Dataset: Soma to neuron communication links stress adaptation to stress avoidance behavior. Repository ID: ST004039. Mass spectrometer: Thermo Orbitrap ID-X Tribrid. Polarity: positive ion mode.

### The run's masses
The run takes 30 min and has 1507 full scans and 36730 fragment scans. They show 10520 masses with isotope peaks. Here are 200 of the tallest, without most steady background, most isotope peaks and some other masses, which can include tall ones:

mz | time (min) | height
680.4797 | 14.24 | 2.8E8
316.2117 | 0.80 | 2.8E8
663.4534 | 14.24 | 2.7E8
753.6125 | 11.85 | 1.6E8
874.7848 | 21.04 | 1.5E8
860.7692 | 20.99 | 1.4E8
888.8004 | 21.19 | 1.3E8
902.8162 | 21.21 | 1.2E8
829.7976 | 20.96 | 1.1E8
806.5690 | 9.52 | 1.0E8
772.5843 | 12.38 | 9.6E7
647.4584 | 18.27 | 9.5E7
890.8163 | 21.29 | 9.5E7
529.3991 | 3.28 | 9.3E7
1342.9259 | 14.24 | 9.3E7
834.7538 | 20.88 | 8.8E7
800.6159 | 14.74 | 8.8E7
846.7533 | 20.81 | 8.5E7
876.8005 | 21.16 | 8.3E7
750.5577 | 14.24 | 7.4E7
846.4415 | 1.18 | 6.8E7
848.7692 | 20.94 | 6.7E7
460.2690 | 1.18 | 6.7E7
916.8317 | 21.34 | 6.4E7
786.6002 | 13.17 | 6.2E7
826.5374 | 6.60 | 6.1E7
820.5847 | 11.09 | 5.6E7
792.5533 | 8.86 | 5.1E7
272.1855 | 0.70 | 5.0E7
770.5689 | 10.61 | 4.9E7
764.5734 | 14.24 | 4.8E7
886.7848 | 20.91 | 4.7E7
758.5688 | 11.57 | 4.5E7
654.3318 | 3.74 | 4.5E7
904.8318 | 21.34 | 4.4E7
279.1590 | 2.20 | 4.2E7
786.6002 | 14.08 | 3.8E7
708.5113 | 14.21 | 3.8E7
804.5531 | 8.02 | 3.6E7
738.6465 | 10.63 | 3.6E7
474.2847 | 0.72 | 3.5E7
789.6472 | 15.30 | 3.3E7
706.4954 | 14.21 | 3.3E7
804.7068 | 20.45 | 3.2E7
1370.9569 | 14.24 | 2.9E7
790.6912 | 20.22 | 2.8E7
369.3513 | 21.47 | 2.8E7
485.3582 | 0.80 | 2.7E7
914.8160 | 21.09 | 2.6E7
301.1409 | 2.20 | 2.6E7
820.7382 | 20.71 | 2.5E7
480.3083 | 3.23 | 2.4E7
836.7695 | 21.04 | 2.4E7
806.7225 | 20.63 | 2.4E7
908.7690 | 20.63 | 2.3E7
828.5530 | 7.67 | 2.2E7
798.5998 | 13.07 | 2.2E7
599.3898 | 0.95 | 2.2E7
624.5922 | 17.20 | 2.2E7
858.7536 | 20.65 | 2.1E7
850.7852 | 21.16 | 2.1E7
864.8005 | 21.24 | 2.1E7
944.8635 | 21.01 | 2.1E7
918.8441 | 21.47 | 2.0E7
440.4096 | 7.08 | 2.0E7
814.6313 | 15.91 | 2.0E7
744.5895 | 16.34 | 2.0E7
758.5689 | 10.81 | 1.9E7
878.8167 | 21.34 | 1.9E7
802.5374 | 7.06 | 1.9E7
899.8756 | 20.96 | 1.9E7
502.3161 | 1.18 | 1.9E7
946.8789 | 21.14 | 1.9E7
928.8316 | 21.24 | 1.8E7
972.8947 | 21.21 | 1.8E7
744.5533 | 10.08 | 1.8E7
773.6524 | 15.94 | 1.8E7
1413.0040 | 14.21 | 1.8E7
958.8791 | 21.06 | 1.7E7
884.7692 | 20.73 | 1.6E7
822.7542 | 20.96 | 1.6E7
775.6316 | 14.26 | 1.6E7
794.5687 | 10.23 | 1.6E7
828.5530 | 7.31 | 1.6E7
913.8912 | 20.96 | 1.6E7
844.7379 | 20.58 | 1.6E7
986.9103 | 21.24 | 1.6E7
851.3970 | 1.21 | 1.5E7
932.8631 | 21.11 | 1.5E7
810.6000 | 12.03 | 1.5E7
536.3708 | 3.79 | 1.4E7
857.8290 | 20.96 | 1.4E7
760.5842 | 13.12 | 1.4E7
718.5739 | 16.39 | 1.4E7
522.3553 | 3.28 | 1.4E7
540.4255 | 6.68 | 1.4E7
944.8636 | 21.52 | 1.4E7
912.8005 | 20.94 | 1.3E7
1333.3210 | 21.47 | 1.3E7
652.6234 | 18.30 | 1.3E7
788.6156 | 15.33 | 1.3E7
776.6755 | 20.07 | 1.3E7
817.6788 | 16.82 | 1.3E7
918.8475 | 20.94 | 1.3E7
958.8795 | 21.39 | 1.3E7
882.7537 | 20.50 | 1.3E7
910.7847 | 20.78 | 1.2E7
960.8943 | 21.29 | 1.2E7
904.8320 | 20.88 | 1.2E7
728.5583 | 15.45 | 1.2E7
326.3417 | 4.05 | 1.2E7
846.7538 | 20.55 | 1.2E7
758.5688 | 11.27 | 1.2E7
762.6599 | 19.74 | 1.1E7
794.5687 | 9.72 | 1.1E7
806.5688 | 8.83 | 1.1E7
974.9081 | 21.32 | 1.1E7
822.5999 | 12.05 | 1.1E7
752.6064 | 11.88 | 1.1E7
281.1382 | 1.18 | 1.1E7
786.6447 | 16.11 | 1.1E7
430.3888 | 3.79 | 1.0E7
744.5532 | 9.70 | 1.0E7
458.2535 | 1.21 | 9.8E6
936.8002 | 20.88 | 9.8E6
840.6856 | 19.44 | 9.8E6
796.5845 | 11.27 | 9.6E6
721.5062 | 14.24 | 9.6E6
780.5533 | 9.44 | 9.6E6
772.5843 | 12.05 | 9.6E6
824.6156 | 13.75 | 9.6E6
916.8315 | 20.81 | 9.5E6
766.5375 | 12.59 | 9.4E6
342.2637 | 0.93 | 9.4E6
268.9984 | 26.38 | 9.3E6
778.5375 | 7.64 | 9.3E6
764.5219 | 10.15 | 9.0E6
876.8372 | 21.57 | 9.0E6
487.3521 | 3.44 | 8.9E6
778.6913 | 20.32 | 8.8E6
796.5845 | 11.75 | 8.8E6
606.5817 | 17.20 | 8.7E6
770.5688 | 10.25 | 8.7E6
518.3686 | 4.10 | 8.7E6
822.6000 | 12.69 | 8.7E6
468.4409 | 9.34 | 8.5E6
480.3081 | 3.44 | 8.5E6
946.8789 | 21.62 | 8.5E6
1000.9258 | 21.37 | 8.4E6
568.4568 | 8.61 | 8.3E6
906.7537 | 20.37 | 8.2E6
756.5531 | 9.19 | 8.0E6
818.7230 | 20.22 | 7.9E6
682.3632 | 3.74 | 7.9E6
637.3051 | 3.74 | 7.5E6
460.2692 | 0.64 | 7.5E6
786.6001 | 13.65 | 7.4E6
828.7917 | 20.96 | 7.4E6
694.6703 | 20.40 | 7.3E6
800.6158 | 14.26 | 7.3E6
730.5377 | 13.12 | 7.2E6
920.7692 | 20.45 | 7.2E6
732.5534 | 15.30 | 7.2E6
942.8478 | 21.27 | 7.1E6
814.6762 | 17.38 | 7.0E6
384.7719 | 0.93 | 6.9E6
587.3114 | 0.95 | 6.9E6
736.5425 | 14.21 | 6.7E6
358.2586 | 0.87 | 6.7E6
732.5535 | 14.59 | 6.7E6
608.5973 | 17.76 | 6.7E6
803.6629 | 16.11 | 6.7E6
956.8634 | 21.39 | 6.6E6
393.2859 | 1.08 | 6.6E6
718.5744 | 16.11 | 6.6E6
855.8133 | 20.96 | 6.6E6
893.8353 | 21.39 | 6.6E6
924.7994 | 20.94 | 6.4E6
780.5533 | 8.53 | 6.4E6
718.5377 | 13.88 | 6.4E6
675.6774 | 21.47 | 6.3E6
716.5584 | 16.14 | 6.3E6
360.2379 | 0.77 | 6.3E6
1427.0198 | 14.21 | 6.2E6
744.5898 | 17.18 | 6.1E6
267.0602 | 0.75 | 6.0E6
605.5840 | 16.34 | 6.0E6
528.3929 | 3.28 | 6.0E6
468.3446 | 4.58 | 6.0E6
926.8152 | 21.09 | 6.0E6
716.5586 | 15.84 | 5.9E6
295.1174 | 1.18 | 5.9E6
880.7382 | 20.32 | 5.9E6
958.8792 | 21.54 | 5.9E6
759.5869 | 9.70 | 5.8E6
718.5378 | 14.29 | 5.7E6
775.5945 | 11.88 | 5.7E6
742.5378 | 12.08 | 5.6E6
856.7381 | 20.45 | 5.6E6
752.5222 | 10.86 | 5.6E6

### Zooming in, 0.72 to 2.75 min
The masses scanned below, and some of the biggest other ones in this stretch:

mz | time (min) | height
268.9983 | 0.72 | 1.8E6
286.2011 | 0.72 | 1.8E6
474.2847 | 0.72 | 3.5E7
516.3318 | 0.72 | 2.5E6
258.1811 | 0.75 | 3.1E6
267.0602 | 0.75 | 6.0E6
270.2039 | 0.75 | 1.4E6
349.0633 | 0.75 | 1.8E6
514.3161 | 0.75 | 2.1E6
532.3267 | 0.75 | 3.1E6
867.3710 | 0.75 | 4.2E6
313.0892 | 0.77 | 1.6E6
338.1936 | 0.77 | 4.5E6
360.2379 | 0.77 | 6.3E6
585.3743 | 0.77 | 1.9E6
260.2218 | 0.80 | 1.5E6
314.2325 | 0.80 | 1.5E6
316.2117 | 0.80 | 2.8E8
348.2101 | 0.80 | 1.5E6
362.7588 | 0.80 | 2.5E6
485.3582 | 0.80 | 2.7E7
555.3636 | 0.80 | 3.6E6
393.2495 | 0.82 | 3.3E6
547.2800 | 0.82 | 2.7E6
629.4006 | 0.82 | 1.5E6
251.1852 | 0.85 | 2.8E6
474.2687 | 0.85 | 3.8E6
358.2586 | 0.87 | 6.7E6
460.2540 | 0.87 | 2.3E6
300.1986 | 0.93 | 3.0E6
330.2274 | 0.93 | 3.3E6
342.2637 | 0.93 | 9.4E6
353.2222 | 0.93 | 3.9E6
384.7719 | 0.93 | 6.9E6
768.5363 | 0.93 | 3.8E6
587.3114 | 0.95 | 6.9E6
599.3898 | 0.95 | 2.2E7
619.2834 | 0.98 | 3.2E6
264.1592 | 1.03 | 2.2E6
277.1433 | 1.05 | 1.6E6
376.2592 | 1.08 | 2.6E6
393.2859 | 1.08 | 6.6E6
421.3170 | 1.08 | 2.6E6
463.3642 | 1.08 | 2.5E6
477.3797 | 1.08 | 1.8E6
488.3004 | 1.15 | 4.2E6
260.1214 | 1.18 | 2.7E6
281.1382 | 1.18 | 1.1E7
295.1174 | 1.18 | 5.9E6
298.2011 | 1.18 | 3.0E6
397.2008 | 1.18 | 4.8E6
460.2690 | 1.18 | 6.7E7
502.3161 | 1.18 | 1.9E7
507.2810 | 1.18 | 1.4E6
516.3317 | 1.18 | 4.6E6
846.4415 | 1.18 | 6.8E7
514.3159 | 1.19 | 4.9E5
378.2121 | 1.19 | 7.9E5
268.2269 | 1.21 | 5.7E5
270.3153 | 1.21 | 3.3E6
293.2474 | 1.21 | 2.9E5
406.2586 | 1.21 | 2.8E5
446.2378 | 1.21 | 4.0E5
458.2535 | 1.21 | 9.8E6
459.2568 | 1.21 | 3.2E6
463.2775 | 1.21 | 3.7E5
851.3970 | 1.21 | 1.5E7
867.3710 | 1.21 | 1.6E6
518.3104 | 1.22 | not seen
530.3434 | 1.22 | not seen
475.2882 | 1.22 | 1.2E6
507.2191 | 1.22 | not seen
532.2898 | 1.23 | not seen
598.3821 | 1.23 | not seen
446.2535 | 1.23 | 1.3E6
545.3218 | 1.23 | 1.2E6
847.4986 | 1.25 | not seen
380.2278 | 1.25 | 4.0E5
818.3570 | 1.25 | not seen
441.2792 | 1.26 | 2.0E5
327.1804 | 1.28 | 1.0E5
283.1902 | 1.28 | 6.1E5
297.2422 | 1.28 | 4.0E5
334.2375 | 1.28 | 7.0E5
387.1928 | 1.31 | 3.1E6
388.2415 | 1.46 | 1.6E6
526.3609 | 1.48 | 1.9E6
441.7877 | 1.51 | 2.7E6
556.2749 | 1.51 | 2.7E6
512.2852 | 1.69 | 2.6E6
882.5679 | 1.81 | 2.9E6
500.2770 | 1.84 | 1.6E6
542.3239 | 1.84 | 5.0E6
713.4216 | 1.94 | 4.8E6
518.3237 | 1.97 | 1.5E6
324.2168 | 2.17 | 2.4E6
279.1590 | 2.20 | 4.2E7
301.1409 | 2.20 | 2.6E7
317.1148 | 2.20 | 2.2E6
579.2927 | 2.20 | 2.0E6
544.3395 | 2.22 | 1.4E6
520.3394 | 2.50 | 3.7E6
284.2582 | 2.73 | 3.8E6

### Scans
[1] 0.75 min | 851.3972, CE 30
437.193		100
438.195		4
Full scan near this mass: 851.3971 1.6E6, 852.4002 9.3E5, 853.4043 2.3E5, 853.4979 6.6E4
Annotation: Ion formula probably C48H60NaO12+. (p = 0.73).
Peak formulas, by exact mass: 437.193 = C24H30NaO6+

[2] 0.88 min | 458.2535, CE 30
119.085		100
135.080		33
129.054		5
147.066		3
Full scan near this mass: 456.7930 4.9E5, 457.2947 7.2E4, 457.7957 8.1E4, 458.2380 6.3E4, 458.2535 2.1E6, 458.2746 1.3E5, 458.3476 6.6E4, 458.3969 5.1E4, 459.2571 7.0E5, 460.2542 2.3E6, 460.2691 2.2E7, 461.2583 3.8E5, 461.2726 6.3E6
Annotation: Fragments with one fitting formula: 135.080 C9H11O+, 129.054 C6H9O3+, 119.085 C9H11+.

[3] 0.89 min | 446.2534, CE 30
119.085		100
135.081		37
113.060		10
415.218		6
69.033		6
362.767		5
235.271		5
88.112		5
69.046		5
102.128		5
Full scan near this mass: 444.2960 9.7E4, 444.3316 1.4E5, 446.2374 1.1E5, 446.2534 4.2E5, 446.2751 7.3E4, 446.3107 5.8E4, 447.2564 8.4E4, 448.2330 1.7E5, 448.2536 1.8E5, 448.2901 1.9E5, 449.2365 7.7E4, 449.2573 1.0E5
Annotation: Ion C25H36NO6+, likely [M+NH4]+ of C25H32O6; structure open. (p = 0.86).
Chance of each structure for C25H32O6 [M+NH4]+: 0.13 Cc1ccc(C2OC(C(O)CO)C3OC(c4ccc(C)c(C)c4)OC(C)C3O2)cc1C; 0.09 Cc1ccc(C2OC3COC(c4ccc(C(C)C)cc4)OC3C(C(O)CO)O2)cc1C; 0.05 Cc1ccc(C2OCC3OC(c4ccc(C(C)C)cc4)OC(C(O)CO)C3O2)cc1C; 0.73 something else
Peak formulas, by exact mass: 69.033 = C4H5O+; 113.060 = C6H9O2+; 119.085 = C9H11+; 135.081 = C9H11O+

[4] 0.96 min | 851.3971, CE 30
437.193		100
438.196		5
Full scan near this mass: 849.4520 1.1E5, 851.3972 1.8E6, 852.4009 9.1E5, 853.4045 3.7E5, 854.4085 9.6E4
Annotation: Ion formula probably C48H60NaO12+. (p = 0.73).
Peak formulas, by exact mass: 437.193 = C24H30NaO6+

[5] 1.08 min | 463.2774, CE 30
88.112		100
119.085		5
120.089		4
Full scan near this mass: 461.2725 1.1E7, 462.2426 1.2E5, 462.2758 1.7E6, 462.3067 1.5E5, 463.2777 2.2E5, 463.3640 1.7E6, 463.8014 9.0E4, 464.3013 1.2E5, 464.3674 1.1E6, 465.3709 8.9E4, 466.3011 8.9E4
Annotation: Fragments with one fitting formula: 88.112 C5H14N+. Ranked ion formulas (unconfirmed): C29H39N2OS+, score 0.47. The spectrum may be mixed.

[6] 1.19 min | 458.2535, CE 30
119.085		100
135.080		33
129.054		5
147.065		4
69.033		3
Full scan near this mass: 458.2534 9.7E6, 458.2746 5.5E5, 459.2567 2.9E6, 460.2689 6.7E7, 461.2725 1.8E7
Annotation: Fragments with one fitting formula: 135.080 C9H11O+, 119.085 C9H11+.

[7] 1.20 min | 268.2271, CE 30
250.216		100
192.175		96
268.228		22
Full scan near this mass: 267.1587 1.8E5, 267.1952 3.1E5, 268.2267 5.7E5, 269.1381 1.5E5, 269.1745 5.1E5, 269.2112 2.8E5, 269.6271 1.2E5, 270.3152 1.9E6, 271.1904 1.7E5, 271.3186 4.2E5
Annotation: Ion formula C16H30NO2+; adduct and structure open. (p = 0.99).
Peak formulas, by exact mass: 192.175 = C13H22N+; 250.216 = C16H28NO+; 268.228 = C16H30NO2+ (precursor)

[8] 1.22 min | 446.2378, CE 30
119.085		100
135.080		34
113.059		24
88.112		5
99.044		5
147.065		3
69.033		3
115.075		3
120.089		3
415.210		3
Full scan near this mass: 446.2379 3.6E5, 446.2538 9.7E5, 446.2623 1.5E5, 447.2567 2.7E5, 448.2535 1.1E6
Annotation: Fragments with one fitting formula: 135.080 C9H11O+, 119.085 C9H11+, 113.059 C6H9O2+. The spectrum may be mixed.

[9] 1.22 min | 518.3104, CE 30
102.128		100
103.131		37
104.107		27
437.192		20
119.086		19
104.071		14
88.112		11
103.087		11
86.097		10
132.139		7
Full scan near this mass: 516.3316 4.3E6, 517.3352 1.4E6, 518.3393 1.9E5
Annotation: Fragments with one fitting formula: 119.086 C9H11+, 104.107 C5H14NO+, 104.071 C4H10NO2+, 103.087 C4H11N2O+, 102.128 C6H16N+, 88.112 C5H14N+, 86.097 C5H12N+.

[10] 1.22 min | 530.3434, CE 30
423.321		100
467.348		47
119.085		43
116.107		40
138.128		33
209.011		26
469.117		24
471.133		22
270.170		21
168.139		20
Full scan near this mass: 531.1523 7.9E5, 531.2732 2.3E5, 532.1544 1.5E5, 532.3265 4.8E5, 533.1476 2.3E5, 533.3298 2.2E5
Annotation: Fragments with one fitting formula: 119.085 C9H11+, 116.107 C6H14NO+.

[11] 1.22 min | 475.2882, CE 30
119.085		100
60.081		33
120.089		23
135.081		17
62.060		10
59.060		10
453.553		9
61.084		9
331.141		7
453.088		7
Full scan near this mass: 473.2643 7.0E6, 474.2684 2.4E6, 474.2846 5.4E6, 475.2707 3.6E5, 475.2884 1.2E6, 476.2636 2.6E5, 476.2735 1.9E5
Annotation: Fragments with one fitting formula: 119.085 C9H11+, 62.060 C2H8NO+, 60.081 C3H10N+, 59.060 C2H7N2+.

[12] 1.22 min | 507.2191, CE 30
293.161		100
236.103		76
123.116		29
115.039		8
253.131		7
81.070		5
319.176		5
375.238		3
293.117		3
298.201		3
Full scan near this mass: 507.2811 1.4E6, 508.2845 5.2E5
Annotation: Fragments with one fitting formula: 123.116 C9H15+, 115.039 C5H7O3+.

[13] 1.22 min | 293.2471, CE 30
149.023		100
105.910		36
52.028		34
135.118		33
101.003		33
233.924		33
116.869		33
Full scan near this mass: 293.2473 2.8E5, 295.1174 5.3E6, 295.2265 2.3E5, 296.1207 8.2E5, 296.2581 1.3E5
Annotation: Ion formula C19H33O2+; adduct and structure open. This scan alone may not settle the call. Much of the strong signal is not assigned to this ion.

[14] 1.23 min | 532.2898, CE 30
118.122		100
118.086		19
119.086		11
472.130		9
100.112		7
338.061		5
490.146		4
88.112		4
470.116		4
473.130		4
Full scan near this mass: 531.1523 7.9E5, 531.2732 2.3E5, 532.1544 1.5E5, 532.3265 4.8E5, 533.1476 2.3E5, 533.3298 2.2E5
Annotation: Fragments with one fitting formula: 119.086 C9H11+, 118.122 C6H16NO+, 118.086 C5H12NO2+, 100.112 C6H14N+. Ranked ion formulas (unconfirmed): C29H42NO8+, score 0.25.

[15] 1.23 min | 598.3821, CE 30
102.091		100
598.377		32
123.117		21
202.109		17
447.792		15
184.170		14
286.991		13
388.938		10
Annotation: Fragments with one fitting formula: 123.117 C9H15+, 102.091 C5H12NO+.

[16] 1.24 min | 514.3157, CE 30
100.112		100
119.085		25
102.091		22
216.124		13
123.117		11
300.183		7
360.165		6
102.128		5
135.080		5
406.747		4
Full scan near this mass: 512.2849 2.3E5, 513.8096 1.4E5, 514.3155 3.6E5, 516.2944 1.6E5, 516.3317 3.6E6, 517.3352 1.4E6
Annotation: Ion formula probably C30H44NO6+. This scan alone may not settle the call. (p = 0.79).
Peak formulas, by exact mass: 100.112 = C6H14N+; 102.091 = C5H12NO+; 102.128 = C6H16N+; 119.085 = C9H11+; 123.117 = C9H15+; 135.080 = C9H11O+; 216.124 = C10H18NO4+

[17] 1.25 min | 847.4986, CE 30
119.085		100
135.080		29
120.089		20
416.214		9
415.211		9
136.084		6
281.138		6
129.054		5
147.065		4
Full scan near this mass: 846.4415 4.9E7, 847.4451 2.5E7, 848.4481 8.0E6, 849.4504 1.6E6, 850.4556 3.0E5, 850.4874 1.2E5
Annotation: Fragments with one fitting formula: 135.080 C9H11O+, 119.085 C9H11+.

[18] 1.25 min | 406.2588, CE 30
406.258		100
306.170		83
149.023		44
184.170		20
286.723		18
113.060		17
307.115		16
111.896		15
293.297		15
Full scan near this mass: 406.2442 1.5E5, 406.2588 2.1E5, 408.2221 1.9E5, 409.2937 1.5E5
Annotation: Ranked ion formulas (unconfirmed): C23H36NO5+, score 0.43.

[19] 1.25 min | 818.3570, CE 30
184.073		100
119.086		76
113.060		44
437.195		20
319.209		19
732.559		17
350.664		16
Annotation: Fragments with one fitting formula: 119.086 C9H11+, 113.060 C6H9O2+.

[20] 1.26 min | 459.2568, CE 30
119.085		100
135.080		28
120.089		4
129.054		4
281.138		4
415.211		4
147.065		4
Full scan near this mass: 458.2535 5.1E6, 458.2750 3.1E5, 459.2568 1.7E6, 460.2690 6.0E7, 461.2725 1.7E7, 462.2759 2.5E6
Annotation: Fragments with one fitting formula: 135.080 C9H11O+, 119.085 C9H11+.

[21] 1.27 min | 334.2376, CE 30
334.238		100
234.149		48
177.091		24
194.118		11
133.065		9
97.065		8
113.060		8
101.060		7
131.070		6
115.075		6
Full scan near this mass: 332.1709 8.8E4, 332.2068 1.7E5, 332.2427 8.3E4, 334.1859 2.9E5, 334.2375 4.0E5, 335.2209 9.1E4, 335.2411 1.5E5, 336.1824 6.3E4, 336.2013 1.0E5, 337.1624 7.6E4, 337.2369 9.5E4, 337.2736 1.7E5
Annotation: Ion C20H32NO3+, likely [M+H]+ of C20H31NO3; structure open. (p = 0.85).
Peak formulas, by exact mass: 97.065 = C6H9O+; 101.060 = C5H9O2+; 113.060 = C6H9O2+; 115.075 = C6H11O2+; 131.070 = C6H11O3+; 133.065 = C9H9O+; 177.091 = C11H13O2+; 194.118 = C11H16NO2+; 234.149 = C14H20NO2+; 334.238 = C20H32NO3+ (precursor)

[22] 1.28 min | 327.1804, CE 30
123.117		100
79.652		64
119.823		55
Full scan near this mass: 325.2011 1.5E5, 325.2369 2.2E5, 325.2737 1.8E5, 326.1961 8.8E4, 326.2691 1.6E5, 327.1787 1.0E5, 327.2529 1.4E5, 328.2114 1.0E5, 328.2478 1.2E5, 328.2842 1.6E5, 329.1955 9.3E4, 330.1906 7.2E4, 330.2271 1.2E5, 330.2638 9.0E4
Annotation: Ion formula probably C17H27O6+. This ion alone may not settle the call. The spectrum may be mixed.

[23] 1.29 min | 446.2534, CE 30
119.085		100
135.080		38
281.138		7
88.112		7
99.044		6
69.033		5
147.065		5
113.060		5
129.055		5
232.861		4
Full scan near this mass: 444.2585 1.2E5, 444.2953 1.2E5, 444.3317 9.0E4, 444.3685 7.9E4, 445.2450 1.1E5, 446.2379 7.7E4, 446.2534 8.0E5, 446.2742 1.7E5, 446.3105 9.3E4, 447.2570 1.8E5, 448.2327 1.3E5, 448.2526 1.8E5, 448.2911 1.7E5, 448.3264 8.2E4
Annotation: Ion C25H36NO6+, likely [M+NH4]+ of C25H32O6; structure open. (p = 0.88).
Chance of each structure for C25H32O6 [M+NH4]+: 0.13 Cc1ccc(C2OC(C(O)CO)C3OC(c4ccc(C)c(C)c4)OC(C)C3O2)cc1C; 0.09 Cc1ccc(C2OC3COC(c4ccc(C(C)C)cc4)OC3C(C(O)CO)O2)cc1C; 0.05 Cc1ccc(C2OCC3OC(c4ccc(C(C)C)cc4)OC(C(O)CO)C3O2)cc1C; 0.73 something else
Peak formulas, by exact mass: 69.033 = C4H5O+; 99.044 = C5H7O2+; 113.060 = C6H9O2+; 119.085 = C9H11+; 129.055 = C6H9O3+; 135.080 = C9H11O+; 147.065 = C6H11O4+; 281.138 = C15H21O5+

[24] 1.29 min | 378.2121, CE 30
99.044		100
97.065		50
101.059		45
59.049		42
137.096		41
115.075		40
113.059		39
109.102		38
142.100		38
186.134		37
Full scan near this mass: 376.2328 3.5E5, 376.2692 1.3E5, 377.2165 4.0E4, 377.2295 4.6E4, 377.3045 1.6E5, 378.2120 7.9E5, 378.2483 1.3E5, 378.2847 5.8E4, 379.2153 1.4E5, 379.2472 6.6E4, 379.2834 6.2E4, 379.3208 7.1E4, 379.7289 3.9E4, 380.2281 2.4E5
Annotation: Ion formula probably C17H32NO8+. (p = 0.72).
Peak formulas, by exact mass: 59.049 = C3H7O+; 97.065 = C6H9O+; 99.044 = C5H7O2+; 101.059 = C5H9O2+; 109.102 = C8H13+; 113.059 = C6H9O2+; 115.075 = C6H11O2+; 137.096 = C9H13O+

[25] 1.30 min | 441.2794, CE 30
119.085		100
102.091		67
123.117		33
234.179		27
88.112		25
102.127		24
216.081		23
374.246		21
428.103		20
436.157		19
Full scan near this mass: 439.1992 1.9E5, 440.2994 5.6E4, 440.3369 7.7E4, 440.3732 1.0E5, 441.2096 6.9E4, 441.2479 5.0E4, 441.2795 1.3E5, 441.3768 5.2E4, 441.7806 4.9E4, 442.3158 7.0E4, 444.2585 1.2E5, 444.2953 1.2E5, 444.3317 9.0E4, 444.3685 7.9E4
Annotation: Fragments with one fitting formula: 123.117 C9H15+, 119.085 C9H11+, 102.127 C6H16N+, 102.091 C5H12NO+, 88.112 C5H14N+. The spectrum may be mixed.

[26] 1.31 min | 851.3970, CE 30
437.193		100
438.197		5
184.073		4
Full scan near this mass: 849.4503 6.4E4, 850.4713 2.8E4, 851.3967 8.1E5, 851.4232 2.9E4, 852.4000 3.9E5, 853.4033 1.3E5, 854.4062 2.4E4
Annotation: Ion formula probably C48H60NaO12+. (p = 0.73).
Peak formulas, by exact mass: 437.193 = C24H30NaO6+

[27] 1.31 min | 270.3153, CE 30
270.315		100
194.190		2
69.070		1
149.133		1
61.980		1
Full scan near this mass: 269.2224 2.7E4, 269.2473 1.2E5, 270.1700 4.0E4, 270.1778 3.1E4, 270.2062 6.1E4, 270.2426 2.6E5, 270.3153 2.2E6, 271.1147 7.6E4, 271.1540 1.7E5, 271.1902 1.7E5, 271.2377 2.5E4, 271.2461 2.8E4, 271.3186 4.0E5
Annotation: Ion formula probably C18H40N+. This scan alone may not settle the call.

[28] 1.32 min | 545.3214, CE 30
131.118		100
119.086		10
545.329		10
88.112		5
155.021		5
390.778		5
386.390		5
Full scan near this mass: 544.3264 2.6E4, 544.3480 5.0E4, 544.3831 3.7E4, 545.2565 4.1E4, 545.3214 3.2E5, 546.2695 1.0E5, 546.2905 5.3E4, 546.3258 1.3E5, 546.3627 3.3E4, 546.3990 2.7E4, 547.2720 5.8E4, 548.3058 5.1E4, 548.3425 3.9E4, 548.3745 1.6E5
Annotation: Fragments with one fitting formula: 131.118 C6H15N2O+, 88.112 C5H14N+.

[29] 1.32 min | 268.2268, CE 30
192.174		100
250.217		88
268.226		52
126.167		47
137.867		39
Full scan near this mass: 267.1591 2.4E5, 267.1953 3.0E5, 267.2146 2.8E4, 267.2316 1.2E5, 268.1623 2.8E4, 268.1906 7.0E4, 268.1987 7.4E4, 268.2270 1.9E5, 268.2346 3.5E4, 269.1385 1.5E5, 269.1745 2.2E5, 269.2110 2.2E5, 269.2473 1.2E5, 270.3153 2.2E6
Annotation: Ion formula probably C16H30NO2+. (p = 0.89) The spectrum may be mixed.
Peak formulas, by exact mass: 192.174 = C13H22N+; 250.217 = C16H28NO+; 268.226 = C16H30NO2+ (precursor)

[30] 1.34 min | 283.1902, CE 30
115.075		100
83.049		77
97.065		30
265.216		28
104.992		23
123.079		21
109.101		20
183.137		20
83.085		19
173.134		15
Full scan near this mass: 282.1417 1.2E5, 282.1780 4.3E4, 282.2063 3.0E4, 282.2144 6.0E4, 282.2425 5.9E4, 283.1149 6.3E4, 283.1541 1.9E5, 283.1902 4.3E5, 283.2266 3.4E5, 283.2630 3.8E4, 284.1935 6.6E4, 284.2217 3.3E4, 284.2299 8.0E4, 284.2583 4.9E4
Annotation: Ion formula probably C16H27O4+. This scan alone may not settle the call. (p = 0.73) The spectrum may be mixed.
Peak formulas, by exact mass: 83.049 = C5H7O+; 83.085 = C6H11+; 97.065 = C6H9O+; 109.101 = C8H13+; 115.075 = C6H11O2+; 183.137 = C11H19O2+

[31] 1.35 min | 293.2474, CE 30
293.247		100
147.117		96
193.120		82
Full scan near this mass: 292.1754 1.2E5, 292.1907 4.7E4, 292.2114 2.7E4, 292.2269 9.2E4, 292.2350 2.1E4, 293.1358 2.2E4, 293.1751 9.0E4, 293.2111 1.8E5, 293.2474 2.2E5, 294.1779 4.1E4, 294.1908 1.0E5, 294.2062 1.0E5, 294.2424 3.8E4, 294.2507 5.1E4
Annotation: Ion formula probably C19H33O2+. This scan alone may not settle the call. (p = 0.84) The spectrum may be mixed.
Chance of each structure for C19H32O2 [M+H]+: 0.06 CC(=O)CC1C(=O)CC2(C)CCC(C(C)C)C2CCC1C; 0.04 C=C1CCC2C(C)(C)CCCC2(C)C1CCC(C)OC=O; 0.03 CC(C=CC(C)C(C)(C)O)C1CCC2C(=O)CCCC21C; 0.87 something else
Peak formulas, by exact mass: 147.117 = C11H15+; 293.247 = C19H33O2+ (precursor)

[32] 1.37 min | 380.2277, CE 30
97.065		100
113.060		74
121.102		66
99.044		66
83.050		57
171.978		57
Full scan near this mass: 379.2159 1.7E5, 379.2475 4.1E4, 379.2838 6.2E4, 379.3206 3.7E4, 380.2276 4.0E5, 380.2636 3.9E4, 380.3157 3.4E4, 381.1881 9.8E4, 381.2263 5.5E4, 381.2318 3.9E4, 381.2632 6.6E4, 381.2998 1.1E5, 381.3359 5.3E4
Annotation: Ion formula probably C17H34NO8+. This ion alone may not settle the call. (p = 0.75).
Peak formulas, by exact mass: 83.050 = C5H7O+; 97.065 = C6H9O+; 99.044 = C5H7O2+; 113.060 = C6H9O2+; 121.102 = C9H13+

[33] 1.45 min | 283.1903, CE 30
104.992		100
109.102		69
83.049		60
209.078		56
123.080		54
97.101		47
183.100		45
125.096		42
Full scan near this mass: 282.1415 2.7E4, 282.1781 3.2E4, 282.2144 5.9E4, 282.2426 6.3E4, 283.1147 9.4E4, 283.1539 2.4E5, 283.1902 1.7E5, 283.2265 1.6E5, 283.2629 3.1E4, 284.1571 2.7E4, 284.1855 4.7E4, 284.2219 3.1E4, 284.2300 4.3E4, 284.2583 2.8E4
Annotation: Ion formula probably C16H27O4+. This scan alone may not settle the call. (p = 0.73) The spectrum may be mixed.
Peak formulas, by exact mass: 83.049 = C5H7O+; 97.101 = C7H13+; 109.102 = C8H13+; 123.080 = C8H11O+; 125.096 = C8H13O+

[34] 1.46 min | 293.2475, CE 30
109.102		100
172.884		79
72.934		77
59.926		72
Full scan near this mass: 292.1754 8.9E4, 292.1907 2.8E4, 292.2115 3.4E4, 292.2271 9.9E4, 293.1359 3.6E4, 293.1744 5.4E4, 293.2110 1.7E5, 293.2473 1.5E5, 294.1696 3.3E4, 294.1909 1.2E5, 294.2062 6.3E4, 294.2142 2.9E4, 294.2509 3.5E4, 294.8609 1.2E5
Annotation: Ion formula probably C19H33O2+. This scan alone may not settle the call. The spectrum may be mixed.

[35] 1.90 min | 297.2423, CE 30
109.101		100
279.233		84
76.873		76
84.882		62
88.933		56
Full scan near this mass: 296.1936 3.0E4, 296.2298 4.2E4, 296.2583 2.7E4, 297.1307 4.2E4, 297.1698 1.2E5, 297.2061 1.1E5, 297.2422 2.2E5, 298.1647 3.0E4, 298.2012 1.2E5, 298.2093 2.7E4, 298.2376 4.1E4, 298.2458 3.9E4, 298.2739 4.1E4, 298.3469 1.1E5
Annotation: Ion C18H33O3+, likely [M+H]+ of C18H32O3; structure open. Much of the strong signal is not assigned to this ion. The spectrum may be mixed.

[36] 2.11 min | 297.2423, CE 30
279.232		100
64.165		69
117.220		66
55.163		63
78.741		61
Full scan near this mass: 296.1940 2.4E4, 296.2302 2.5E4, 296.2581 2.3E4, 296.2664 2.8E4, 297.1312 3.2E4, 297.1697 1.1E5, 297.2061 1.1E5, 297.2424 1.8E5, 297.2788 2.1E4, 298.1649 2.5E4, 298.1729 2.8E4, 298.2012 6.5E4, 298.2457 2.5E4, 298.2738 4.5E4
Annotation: Ion formula C18H33O3+; adduct and structure open. This scan alone may not settle the call. Much of the strong signal is not assigned to this ion. The spectrum may be mixed.

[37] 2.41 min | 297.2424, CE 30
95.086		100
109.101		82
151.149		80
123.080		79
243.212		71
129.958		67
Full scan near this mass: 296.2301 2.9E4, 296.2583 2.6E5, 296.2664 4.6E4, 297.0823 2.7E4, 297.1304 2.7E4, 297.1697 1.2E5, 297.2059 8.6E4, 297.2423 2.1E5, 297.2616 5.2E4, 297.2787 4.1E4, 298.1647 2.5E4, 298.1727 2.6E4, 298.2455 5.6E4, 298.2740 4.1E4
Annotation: Ion formula C18H33O3+; adduct and structure open. (p = 0.99).
Peak formulas, by exact mass: 95.086 = C7H11+; 109.101 = C8H13+; 123.080 = C8H11O+; 151.149 = C11H19+

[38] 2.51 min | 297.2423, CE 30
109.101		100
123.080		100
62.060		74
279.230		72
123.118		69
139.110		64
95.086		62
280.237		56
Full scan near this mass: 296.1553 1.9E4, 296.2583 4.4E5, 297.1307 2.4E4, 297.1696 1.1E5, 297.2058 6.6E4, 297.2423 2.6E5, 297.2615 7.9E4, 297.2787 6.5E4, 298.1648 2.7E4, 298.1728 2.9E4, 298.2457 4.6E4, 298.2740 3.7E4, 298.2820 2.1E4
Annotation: Ion formula C18H33O3+; adduct and structure open. (p = 0.91).
Peak formulas, by exact mass: 95.086 = C7H11+; 109.101 = C8H13+; 123.080 = C8H11O+; 123.118 = C9H15+

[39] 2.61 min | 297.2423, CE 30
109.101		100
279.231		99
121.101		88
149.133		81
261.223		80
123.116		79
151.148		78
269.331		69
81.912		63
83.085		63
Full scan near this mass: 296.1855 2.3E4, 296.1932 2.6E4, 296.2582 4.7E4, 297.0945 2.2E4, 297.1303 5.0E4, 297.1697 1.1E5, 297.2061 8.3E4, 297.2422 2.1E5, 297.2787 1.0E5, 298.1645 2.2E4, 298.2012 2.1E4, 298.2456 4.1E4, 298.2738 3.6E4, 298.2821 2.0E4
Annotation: Ion formula C18H33O3+; adduct and structure open. (p = 0.98).
Chance of each structure for C18H32O3 [M+H]+: 0.29 Rhizobialide, CCCCCCC(=O)CCCCCCCC1CCC(=O)O1; 0.71 something else
Peak formulas, by exact mass: 83.085 = C6H11+; 109.101 = C8H13+; 121.101 = C9H13+; 123.116 = C9H15+; 149.133 = C11H17+; 151.148 = C11H19+; 279.231 = C18H31O2+

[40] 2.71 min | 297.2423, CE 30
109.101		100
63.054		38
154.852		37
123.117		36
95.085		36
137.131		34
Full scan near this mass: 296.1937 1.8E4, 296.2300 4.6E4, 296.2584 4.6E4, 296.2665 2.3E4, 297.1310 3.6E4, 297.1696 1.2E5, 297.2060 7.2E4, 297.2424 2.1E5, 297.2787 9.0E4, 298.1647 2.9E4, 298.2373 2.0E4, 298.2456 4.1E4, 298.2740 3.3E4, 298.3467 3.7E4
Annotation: Ion formula C18H33O3+; adduct and structure open. (p = 0.93).
Peak formulas, by exact mass: 95.085 = C7H11+; 109.101 = C8H13+; 123.117 = C9H15+

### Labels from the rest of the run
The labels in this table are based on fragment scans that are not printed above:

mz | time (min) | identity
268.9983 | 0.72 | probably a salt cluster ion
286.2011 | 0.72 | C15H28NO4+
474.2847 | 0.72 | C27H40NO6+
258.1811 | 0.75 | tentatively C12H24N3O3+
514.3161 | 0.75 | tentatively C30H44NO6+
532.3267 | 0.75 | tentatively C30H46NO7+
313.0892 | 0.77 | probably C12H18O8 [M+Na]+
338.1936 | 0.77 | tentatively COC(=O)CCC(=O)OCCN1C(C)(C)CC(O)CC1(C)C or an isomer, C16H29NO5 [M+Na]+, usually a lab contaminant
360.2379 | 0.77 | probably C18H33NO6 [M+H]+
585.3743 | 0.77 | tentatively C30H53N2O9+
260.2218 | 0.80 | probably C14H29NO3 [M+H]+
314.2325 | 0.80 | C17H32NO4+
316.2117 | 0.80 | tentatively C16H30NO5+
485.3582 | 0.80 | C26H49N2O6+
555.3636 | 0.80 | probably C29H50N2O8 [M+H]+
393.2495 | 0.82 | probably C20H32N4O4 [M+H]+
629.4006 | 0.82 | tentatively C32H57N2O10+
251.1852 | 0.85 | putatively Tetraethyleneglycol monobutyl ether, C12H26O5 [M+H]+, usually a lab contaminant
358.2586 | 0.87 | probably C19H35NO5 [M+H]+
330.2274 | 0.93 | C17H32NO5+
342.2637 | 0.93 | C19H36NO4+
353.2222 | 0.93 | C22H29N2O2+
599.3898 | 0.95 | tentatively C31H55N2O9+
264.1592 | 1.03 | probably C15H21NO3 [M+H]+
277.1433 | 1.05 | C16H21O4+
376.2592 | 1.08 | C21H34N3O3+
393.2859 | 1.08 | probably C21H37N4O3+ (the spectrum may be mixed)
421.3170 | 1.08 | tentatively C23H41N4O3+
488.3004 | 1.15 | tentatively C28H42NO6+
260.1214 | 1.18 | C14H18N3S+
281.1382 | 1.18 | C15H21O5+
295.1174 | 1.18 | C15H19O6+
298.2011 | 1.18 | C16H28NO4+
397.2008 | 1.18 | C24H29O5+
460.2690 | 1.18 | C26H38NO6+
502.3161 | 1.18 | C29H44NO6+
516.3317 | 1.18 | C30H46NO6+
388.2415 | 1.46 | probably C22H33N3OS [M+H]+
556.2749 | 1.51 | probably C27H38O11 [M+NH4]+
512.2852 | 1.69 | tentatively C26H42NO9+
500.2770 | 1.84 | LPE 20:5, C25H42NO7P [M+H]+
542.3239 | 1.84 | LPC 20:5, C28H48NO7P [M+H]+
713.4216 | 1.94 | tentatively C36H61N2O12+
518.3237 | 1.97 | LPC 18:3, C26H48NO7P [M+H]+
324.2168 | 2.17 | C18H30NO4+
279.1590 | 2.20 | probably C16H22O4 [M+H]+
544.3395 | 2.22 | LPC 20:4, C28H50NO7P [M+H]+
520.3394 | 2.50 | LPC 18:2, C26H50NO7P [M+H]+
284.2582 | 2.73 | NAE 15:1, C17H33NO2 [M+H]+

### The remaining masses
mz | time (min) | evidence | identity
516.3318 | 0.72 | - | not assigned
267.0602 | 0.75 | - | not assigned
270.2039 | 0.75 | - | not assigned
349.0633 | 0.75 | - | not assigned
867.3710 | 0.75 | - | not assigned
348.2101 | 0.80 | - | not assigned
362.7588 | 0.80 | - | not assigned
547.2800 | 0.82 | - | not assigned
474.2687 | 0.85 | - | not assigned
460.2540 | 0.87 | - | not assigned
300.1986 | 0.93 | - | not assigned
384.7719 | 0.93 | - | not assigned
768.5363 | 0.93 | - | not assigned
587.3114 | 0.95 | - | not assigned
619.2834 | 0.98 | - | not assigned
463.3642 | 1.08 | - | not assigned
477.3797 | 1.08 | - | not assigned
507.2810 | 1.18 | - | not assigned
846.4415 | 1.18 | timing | probably [M+NH4]+ of the molecule that gives 851.3970 (tentatively C48H60O12)
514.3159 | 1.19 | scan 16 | tentatively C30H44NO6+
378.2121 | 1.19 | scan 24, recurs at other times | tentatively C17H32NO8+ (perhaps background, or a peak's tail)
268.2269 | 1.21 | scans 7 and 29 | C16H30NO2+
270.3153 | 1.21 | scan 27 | tentatively C18H40N+
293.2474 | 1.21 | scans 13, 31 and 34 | probably C19H33O2+ (the spectrum may be mixed)
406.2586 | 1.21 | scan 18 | not assigned
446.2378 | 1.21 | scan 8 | not assigned
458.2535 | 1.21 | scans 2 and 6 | not assigned
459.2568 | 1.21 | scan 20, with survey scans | probably an isotope peak of 458.2535
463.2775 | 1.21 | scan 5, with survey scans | probably an isotope peak of 460.2690
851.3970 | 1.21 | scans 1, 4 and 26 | tentatively C48H60NaO12+, which with 846.4415 and 867.3710 fits [M+Na]+ of C48H60O12
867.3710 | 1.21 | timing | probably [M+K]+ of the molecule that gives 851.3970 (tentatively C48H60O12)
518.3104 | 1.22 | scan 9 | not assigned
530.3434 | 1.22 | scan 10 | not assigned
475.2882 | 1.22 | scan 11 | not assigned
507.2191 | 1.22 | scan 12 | not assigned
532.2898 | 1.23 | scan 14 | not assigned
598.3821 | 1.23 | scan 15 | not assigned
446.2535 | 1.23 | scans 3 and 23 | probably C25H32O6 [M+NH4]+
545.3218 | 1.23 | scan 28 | not assigned
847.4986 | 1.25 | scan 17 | not assigned
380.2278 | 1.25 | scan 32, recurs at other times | tentatively C17H34NO8+ (perhaps background, or a peak's tail)
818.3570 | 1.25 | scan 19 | not assigned
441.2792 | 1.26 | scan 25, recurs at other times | not assigned (perhaps background, or a peak's tail)
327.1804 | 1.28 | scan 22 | tentatively C17H27O6+ (the spectrum may be mixed)
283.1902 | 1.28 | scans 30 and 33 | tentatively C16H27O4+ (the spectrum may be mixed)
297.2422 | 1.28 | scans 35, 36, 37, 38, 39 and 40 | probably C18H32O3 [M+H]+ (the spectrum may be mixed)
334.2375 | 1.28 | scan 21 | probably C20H31NO3 [M+H]+
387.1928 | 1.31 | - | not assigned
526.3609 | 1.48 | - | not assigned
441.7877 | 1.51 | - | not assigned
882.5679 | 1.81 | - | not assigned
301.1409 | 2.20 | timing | probably [M+Na]+ of the molecule that gives 279.1590 (C16H22O4)
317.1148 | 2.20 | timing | probably [M+K]+ of the molecule that gives 279.1590 (C16H22O4)
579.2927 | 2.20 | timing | probably [2M+Na]+ of the molecule that gives 279.1590 (C16H22O4)

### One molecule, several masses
- At 1.21 min, 3 masses probably come from one molecule, C48H60O12: 851.3970 [M+Na]+, 846.4415 [M+NH4]+ and 867.3710 [M+K]+.
- At 2.20 min, 4 masses probably come from one molecule, C16H22O4: 279.1590 [M+H]+, 301.1409 [M+Na]+, 317.1148 [M+K]+ and 579.2927 [2M+Na]+.